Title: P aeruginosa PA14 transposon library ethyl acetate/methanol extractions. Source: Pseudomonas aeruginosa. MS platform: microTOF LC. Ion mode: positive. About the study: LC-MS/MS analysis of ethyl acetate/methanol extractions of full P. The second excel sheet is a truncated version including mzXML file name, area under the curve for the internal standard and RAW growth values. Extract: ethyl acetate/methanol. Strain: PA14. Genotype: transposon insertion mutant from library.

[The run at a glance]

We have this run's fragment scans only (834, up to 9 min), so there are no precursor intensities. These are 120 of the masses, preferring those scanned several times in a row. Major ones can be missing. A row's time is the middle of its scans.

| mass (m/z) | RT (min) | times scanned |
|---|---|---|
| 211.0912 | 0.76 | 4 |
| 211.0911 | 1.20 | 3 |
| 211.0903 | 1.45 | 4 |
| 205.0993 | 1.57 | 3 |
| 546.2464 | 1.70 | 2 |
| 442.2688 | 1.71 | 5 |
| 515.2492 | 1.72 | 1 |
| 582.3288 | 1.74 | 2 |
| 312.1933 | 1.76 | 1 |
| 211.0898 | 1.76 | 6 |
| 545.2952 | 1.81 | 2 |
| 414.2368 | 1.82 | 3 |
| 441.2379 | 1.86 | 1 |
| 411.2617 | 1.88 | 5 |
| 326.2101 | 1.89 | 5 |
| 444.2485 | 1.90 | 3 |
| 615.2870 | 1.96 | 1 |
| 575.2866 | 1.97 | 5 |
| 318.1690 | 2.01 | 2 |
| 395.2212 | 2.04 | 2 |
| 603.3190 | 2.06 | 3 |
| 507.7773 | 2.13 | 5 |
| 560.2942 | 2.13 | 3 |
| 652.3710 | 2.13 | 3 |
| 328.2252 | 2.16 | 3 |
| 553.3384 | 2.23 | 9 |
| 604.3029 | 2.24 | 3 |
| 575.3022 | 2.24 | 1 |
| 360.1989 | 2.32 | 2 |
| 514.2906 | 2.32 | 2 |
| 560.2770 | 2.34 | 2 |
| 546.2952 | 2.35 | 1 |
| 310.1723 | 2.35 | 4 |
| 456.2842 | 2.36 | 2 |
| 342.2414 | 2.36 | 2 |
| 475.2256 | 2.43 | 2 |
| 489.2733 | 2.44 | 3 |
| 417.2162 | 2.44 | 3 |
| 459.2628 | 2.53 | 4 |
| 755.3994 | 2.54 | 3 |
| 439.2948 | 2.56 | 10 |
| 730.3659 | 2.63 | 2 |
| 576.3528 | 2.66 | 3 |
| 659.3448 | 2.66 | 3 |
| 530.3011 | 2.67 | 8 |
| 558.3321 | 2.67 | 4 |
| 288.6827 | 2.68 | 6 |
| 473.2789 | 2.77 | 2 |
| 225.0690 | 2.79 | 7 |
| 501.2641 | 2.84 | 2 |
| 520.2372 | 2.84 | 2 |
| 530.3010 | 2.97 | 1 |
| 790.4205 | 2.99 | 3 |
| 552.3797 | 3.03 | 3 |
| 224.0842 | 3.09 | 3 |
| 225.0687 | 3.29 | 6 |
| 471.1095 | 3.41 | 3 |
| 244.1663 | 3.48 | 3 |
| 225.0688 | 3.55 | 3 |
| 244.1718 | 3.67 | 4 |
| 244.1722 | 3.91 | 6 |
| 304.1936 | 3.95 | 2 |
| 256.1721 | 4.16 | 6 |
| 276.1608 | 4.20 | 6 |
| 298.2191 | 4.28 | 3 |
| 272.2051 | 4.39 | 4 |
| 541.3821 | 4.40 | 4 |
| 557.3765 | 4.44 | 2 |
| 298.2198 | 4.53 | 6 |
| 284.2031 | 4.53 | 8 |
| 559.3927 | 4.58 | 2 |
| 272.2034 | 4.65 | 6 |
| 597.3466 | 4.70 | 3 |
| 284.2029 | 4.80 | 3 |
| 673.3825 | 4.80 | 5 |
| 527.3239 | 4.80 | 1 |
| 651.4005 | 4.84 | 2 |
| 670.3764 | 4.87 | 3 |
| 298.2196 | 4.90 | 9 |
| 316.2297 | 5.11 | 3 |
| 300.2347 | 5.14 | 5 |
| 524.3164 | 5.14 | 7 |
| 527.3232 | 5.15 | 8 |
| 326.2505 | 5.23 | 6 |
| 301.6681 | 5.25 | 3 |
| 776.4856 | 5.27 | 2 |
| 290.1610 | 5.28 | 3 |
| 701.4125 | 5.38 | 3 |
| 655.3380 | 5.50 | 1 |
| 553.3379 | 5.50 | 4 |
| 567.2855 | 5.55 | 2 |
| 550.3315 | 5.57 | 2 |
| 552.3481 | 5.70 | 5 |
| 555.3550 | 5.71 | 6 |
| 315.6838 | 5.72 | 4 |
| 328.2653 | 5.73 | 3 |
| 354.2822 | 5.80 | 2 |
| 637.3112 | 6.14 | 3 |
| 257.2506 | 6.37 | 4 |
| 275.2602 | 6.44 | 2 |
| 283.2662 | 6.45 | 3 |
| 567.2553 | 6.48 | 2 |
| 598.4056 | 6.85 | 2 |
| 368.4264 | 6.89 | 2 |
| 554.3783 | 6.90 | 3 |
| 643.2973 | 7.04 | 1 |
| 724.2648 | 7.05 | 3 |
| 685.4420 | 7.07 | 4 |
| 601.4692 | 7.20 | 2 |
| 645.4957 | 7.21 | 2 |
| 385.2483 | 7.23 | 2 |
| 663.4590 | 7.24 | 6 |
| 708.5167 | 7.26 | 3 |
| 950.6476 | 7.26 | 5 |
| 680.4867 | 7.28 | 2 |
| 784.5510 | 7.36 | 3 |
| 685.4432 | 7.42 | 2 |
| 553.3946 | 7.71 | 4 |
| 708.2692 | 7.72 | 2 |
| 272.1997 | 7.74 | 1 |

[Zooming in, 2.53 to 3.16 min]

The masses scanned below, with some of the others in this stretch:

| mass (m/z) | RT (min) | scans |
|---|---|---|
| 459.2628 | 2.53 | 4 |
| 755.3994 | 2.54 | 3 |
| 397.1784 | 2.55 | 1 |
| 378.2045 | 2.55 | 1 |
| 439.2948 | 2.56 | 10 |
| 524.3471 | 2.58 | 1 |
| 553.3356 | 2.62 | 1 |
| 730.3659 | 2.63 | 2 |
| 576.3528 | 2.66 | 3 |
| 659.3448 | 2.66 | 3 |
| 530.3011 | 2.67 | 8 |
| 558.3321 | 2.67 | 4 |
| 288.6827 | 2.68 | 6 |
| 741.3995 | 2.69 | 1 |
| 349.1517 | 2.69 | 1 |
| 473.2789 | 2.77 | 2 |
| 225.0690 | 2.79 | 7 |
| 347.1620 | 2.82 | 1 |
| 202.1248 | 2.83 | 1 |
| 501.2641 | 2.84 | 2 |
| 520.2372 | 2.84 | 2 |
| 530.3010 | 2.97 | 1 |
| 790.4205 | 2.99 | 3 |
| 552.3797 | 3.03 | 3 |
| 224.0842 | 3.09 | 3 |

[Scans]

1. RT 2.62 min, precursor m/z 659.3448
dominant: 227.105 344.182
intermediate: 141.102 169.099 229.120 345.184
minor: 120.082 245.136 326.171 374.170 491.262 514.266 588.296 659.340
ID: Ion C32H47N6O9+, likely [M+H]+ of C32H46N6O9; structure open. Confidence 0.92. Class: Carboxylic acids and derivatives. This scan alone may not settle the call.
Candidates for C32H46N6O9 [M+H]+, with the chance of each: CC(N)C(=O)N1CCCC1C(=O)NC(Cc1ccccc1)C(=O)N1CCCC1C(=O)NC(CCC(=O)O)C(=O)NC(C(=O)O)C(C)C (in silico) (0.20); other (0.80)
Assigned peaks: 659.340 = C32H47N6O9+ (precursor); 169.099 = C8H13N2O2+; 141.102 = C7H13N2O+; 120.082 = C8H10N+

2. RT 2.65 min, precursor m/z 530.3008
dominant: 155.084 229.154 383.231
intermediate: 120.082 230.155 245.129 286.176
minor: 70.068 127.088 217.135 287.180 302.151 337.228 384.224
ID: Tentatively CCC(C)C(NC(=O)C1CCCN1C(=O)CNC(=O)C1CCCN1C(=O)C(N)Cc1ccccc1)C(=O)O or a related isomer (C27H39N5O6, [M+H]+). Confidence 0.52. Class: Polypeptides.
Candidates for C27H39N5O6 [M+H]+, with the chance of each: CCC(C)C(NC(=O)C1CCCN1C(=O)CNC(=O)C1CCCN1C(=O)C(N)Cc1ccccc1)C(=O)O (0.36); CC(C)CC(NC(=O)C1CCCN1C(=O)CNC(=O)C1CCCN1C(=O)C(N)Cc1ccccc1)C(=O)O (in silico) (0.08); CCC(C)C(NC(=O)C1CCCN1C(=O)C(Cc1ccccc1)NC(=O)C1CCCN1C(=O)CN)C(=O)O (0.04); other (0.52)
Assigned peaks: 337.228 = C22H29N2O+ (loss of C5H11N3O5); 302.151 = C16H20N3O3+; 286.176 = C13H24N3O4+; 245.129 = C14H17N2O2+; 229.154 = C11H21N2O3+; 217.135 = C13H17N2O+; 155.084 = C12H11+; 127.088 = C6H11N2O+; 120.082 = C8H10N+

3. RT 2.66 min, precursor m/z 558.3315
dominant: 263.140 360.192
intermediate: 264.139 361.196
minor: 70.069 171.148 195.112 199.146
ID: [M+H]+ of C29H43N5O6; probably CC(C)C(N)C(=O)NC(C(=O)N1CCCC1C(=O)N1CCCC1C(=O)NC(Cc1ccccc1)C(=O)O)C(C)C or a near isomer. Confidence 0.79. Class: Polypeptides.
Assigned peaks: 360.192 = C19H26N3O4+ (loss of C10H18N2O2); 264.139 = C18H18NO+; 263.140 = C14H19N2O3+; 195.112 = C10H15N2O2+; 171.148 = C9H19N2O+

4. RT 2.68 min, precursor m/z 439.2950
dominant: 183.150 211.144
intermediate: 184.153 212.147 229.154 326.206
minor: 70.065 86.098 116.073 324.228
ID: Ion C22H39N4O5+, likely [M+H]+ of C22H38N4O5; structure open. Confidence 0.93. Class: Polypeptides. This scan alone may not settle the call.
Candidates for C22H38N4O5 [M+H]+, with the chance of each: CCC(C)C(N)C(=O)N1CCCC1C(=O)NC(CC(C)C)C(=O)N1CCCC1C(=O)O (in silico) (0.06); CC(C)CC(N)C(=O)N1CCCC1C(=O)NC(CC(C)C)C(=O)N1CCCC1C(=O)O (in silico) (0.06); CCC(C)C(NC(=O)C1CCCN1C(=O)C(N)CC(C)C)C(=O)N1CCCC1C(=O)O (in silico) (0.04); other (0.84)
Assigned peaks: 326.206 = C16H28N3O4+ (loss of C6H11NO); 324.228 = C17H30N3O3+ (loss of C5H9NO2); 229.154 = C11H21N2O3+; 211.144 = C11H19N2O2+; 183.150 = C10H19N2O+; 86.098 = C5H12N+; 70.065 = C4H8N+

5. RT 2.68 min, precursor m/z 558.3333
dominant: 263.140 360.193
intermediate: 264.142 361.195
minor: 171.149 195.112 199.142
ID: [M+H]+ of C29H43N5O6; probably CC(C)C(N)C(=O)NC(C(=O)N1CCCC1C(=O)N1CCCC1C(=O)NC(Cc1ccccc1)C(=O)O)C(C)C or a near isomer. Confidence 0.79. Class: Polypeptides.
Assigned peaks: 360.193 = C19H26N3O4+ (loss of C10H18N2O2); 263.140 = C14H19N2O3+; 195.112 = C10H15N2O2+; 171.149 = C9H19N2O+

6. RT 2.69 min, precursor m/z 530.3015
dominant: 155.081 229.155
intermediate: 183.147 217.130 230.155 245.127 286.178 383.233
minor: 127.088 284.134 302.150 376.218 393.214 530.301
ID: Tentatively CCC(C)C(NC(=O)C1CCCN1C(=O)CNC(=O)C1CCCN1C(=O)C(N)Cc1ccccc1)C(=O)O or a related isomer (C27H39N5O6, [M+H]+). Confidence 0.52. Class: Polypeptides.
Candidates for C27H39N5O6 [M+H]+, with the chance of each: CCC(C)C(NC(=O)C1CCCN1C(=O)CNC(=O)C1CCCN1C(=O)C(N)Cc1ccccc1)C(=O)O (0.36); CC(C)CC(NC(=O)C1CCCN1C(=O)CNC(=O)C1CCCN1C(=O)C(N)Cc1ccccc1)C(=O)O (in silico) (0.08); CCC(C)C(NC(=O)C1CCCN1C(=O)C(Cc1ccccc1)NC(=O)C1CCCN1C(=O)CN)C(=O)O (0.04); other (0.52)
Assigned peaks: 530.301 = C27H40N5O6+ (precursor); 376.218 = C15H30N5O6+ (loss of C12H10); 302.150 = C16H20N3O3+; 284.134 = C11H18N5O4+; 230.155 = C15H20NO+; 229.155 = C11H21N2O3+; 217.130 = C8H17N4O3+; 155.081 = C7H11N2O2+; 127.088 = C6H11N2O+

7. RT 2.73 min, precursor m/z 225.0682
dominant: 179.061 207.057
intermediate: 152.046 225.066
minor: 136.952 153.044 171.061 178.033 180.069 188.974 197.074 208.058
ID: C13H8N2O2, seen as [M+H]+; assigned to phenazine-1-carboxylic acid, O=C(O)c1cccc2nc3ccccc3nc12. Confidence 0.93. Class: Diazanaphthalenes. This scan alone may not settle the call.
Candidates for C13H8N2O2 [M+H]+, with the chance of each: phenazine-1-carboxylic acid, O=C(O)c1cccc2nc3ccccc3nc12 (0.93); other (0.07)
Assigned peaks: 225.066 = C13H9N2O2+ (precursor); 207.057 = C13H7N2O+ (loss of H2O); 179.061 = C12H7N2+ (loss of CH2O2)

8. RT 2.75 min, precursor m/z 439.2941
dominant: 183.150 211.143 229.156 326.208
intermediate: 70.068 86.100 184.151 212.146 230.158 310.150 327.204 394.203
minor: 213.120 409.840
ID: Tentative composition C22H39N4O5+. Confidence 0.57.
Candidates for C22H38N4O5 [M+H]+, with the chance of each: CC(C)CC(N)C(=O)N1CCCC1C(=O)N1CCCC1C(=O)NC(CC(C)C)C(=O)O (0.06); CCC(C)C(N)C(=O)N1CCCC1C(=O)N1CCCC1C(=O)NC(C(=O)O)C(C)CC (in silico) (0.04); other (0.90)
Assigned peaks: 229.156 = C11H21N2O3+; 213.120 = C5H17N4O5+; 211.143 = C11H19N2O2+; 183.150 = C10H19N2O+

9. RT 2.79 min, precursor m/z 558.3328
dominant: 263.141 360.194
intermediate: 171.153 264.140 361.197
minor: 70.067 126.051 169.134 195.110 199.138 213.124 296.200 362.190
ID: [M+H]+ of C29H43N5O6; probably CC(C)C(N)C(=O)NC(C(=O)N1CCCC1C(=O)N1CCCC1C(=O)NC(Cc1ccccc1)C(=O)O)C(C)C or a near isomer. Confidence 0.76. Class: Polypeptides.
Assigned peaks: 360.194 = C19H26N3O4+ (loss of C10H18N2O2); 264.140 = C18H18NO+; 213.124 = C10H17N2O3+; 169.134 = C9H17N2O+

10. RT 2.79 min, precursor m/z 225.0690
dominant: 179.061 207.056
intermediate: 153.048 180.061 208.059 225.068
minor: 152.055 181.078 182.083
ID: C13H8N2O2, seen as [M+H]+; assigned to phenazine-1-carboxylic acid, O=C(O)c1cccc2nc3ccccc3nc12. Confidence 0.93. Class: Diazanaphthalenes. This scan alone may not settle the call.
Candidates for C13H8N2O2 [M+H]+, with the chance of each: phenazine-1-carboxylic acid, O=C(O)c1cccc2nc3ccccc3nc12 (0.93); other (0.07)
Assigned peaks: 225.068 = C13H9N2O2+ (precursor); 207.056 = C13H7N2O+ (loss of H2O); 179.061 = C12H7N2+ (loss of CH2O2)

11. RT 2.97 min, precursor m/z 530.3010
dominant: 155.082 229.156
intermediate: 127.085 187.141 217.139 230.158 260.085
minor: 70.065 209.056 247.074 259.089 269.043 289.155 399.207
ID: Tentatively CCC(C)C(NC(=O)C1CCCN1C(=O)CNC(=O)C1CCCN1C(=O)C(N)Cc1ccccc1)C(=O)O or a related isomer (C27H39N5O6, [M+H]+). Confidence 0.52. Class: Polypeptides. This scan alone may not settle the call.
Candidates for C27H39N5O6 [M+H]+, with the chance of each: CCC(C)C(NC(=O)C1CCCN1C(=O)CNC(=O)C1CCCN1C(=O)C(N)Cc1ccccc1)C(=O)O (0.33); CC(C)CC(NC(=O)C1CCCN1C(=O)CNC(=O)C1CCCN1C(=O)C(N)Cc1ccccc1)C(=O)O (in silico) (0.07); CCC(C)C(NC(=O)C1CCCN1C(=O)C(Cc1ccccc1)NC(=O)C1CCCN1C(=O)CN)C(=O)O (0.03); other (0.57)
Assigned peaks: 289.155 = C16H21N2O3+; 260.085 = C9H14N3O6+; 209.056 = C9H9N2O4+; 155.082 = C7H11N2O2+; 70.065 = C4H8N+

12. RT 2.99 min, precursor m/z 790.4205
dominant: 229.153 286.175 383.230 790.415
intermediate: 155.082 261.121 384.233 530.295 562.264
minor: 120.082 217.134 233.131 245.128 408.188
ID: [M+H]+ of C41H55N7O9; probably CCC(C)C(NC(=O)C1CCCN1C(=O)CNC(=O)C1CCCN1C(=O)C(Cc1ccccc1)NC(=O)C1CCCN1C(=O)C(N)Cc1ccc(O)cc1)C(=O)O or a near isomer. Confidence 0.71.
Assigned peaks: 790.415 = C41H56N7O9+ (precursor); 245.128 = C14H17N2O2+; 229.153 = C11H21N2O3+; 217.134 = C13H17N2O+; 155.082 = C7H11N2O2+; 120.082 = C8H10N+

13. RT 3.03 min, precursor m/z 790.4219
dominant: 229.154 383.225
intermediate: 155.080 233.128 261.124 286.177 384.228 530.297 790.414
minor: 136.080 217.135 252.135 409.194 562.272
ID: [M+H]+ of C41H55N7O9; probably CCC(C)C(NC(=O)C1CCCN1C(=O)CNC(=O)C1CCCN1C(=O)C(Cc1ccccc1)NC(=O)C1CCCN1C(=O)C(N)Cc1ccc(O)cc1)C(=O)O or a near isomer. Confidence 0.71.
Assigned peaks: 790.414 = C41H56N7O9+ (precursor); 261.124 = C14H17N2O3+; 233.128 = C13H17N2O2+; 229.154 = C11H21N2O3+; 217.135 = C13H17N2O+

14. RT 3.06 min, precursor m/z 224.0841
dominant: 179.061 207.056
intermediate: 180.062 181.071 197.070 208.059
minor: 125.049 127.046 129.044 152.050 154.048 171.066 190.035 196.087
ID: Likely phenazine-1-carboxamide, NC(=O)c1cccc2nc3ccccc3nc12 (C13H9N3O, [M+H]+). Confidence 0.84. Class: Diazanaphthalenes. This scan alone may not settle the call.
Candidates for C13H9N3O [M+H]+, with the chance of each: phenazine-1-carboxamide, NC(=O)c1cccc2nc3ccccc3nc12 (0.84); other (0.16)
Assigned peaks: 207.056 = C13H7N2O+ (loss of NH3); 197.070 = C12H9N2O+ (loss of HCN); 196.087 = C12H10N3+ (loss of CO); 179.061 = C12H7N2+ (loss of CH3NO); 152.050 = C11H6N+ (loss of C2H4N2O); 129.044 = C8H5N2+ (loss of C5H5NO)

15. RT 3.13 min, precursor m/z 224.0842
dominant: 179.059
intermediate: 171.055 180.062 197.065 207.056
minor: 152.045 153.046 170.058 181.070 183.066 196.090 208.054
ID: Likely phenazine-1-carboxamide, NC(=O)c1cccc2nc3ccccc3nc12 (C13H9N3O, [M+H]+). Confidence 0.84. Class: Diazanaphthalenes. This scan alone may not settle the call.
Candidates for C13H9N3O [M+H]+, with the chance of each: phenazine-1-carboxamide, NC(=O)c1cccc2nc3ccccc3nc12 (0.84); other (0.16)
Assigned peaks: 207.056 = C13H7N2O+ (loss of NH3); 179.059 = C12H7N2+ (loss of CH3NO); 171.055 = C10H7N2O+ (loss of C3H3N); 170.058 = C11H8NO+ (loss of C2H2N2)

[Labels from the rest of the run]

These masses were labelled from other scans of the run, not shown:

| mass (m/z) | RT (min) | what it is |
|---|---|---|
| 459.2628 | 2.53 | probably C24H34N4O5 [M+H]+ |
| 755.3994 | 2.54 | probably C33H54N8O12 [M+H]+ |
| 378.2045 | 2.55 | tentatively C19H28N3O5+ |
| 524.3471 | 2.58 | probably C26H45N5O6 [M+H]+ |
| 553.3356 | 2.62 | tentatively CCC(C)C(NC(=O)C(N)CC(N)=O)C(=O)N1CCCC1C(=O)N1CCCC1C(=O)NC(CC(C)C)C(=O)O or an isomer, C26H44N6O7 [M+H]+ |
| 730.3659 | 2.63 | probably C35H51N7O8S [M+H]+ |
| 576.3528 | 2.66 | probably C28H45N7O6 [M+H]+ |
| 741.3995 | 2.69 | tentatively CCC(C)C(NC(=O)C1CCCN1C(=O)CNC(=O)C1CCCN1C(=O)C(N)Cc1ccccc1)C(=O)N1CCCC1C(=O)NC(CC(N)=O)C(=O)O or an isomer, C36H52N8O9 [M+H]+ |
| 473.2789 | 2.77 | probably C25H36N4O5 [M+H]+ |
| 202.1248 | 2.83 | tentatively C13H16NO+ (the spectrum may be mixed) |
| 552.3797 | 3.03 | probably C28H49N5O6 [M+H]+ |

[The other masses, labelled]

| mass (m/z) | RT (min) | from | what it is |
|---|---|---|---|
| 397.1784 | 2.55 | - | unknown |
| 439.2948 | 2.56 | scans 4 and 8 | probably C22H38N4O5 [M+H]+ |
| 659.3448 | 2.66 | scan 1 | probably C32H46N6O9 [M+H]+ |
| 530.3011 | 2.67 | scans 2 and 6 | tentatively CCC(C)C(NC(=O)C1CCCN1C(=O)CNC(=O)C1CCCN1C(=O)C(N)Cc1ccccc1)C(=O)O or an isomer, C27H39N5O6 [M+H]+ |
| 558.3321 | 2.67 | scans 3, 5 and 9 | likely CC(C)C(N)C(=O)NC(C(=O)N1CCCC1C(=O)N1CCCC1C(=O)NC(Cc1ccccc1)C(=O)O)C(C)C or an isomer, C29H43N5O6 [M+H]+ |
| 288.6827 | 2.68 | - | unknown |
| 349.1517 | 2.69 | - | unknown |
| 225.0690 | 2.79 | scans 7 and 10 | likely phenazine-1-carboxylic acid, C13H8N2O2 [M+H]+ |
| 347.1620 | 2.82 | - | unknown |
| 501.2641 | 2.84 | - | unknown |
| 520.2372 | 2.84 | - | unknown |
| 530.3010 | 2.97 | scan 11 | tentatively CCC(C)C(NC(=O)C1CCCN1C(=O)CNC(=O)C1CCCN1C(=O)C(N)Cc1ccccc1)C(=O)O or an isomer, C27H39N5O6 [M+H]+ |
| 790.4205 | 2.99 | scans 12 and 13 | likely CCC(C)C(NC(=O)C1CCCN1C(=O)CNC(=O)C1CCCN1C(=O)C(Cc1ccccc1)NC(=O)C1CCCN1C(=O)C(N)Cc1ccc(O)cc1)C(=O)O or an isomer, C41H55N7O9 [M+H]+ |
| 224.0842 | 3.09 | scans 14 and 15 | likely phenazine-1-carboxamide, C13H9N3O [M+H]+ |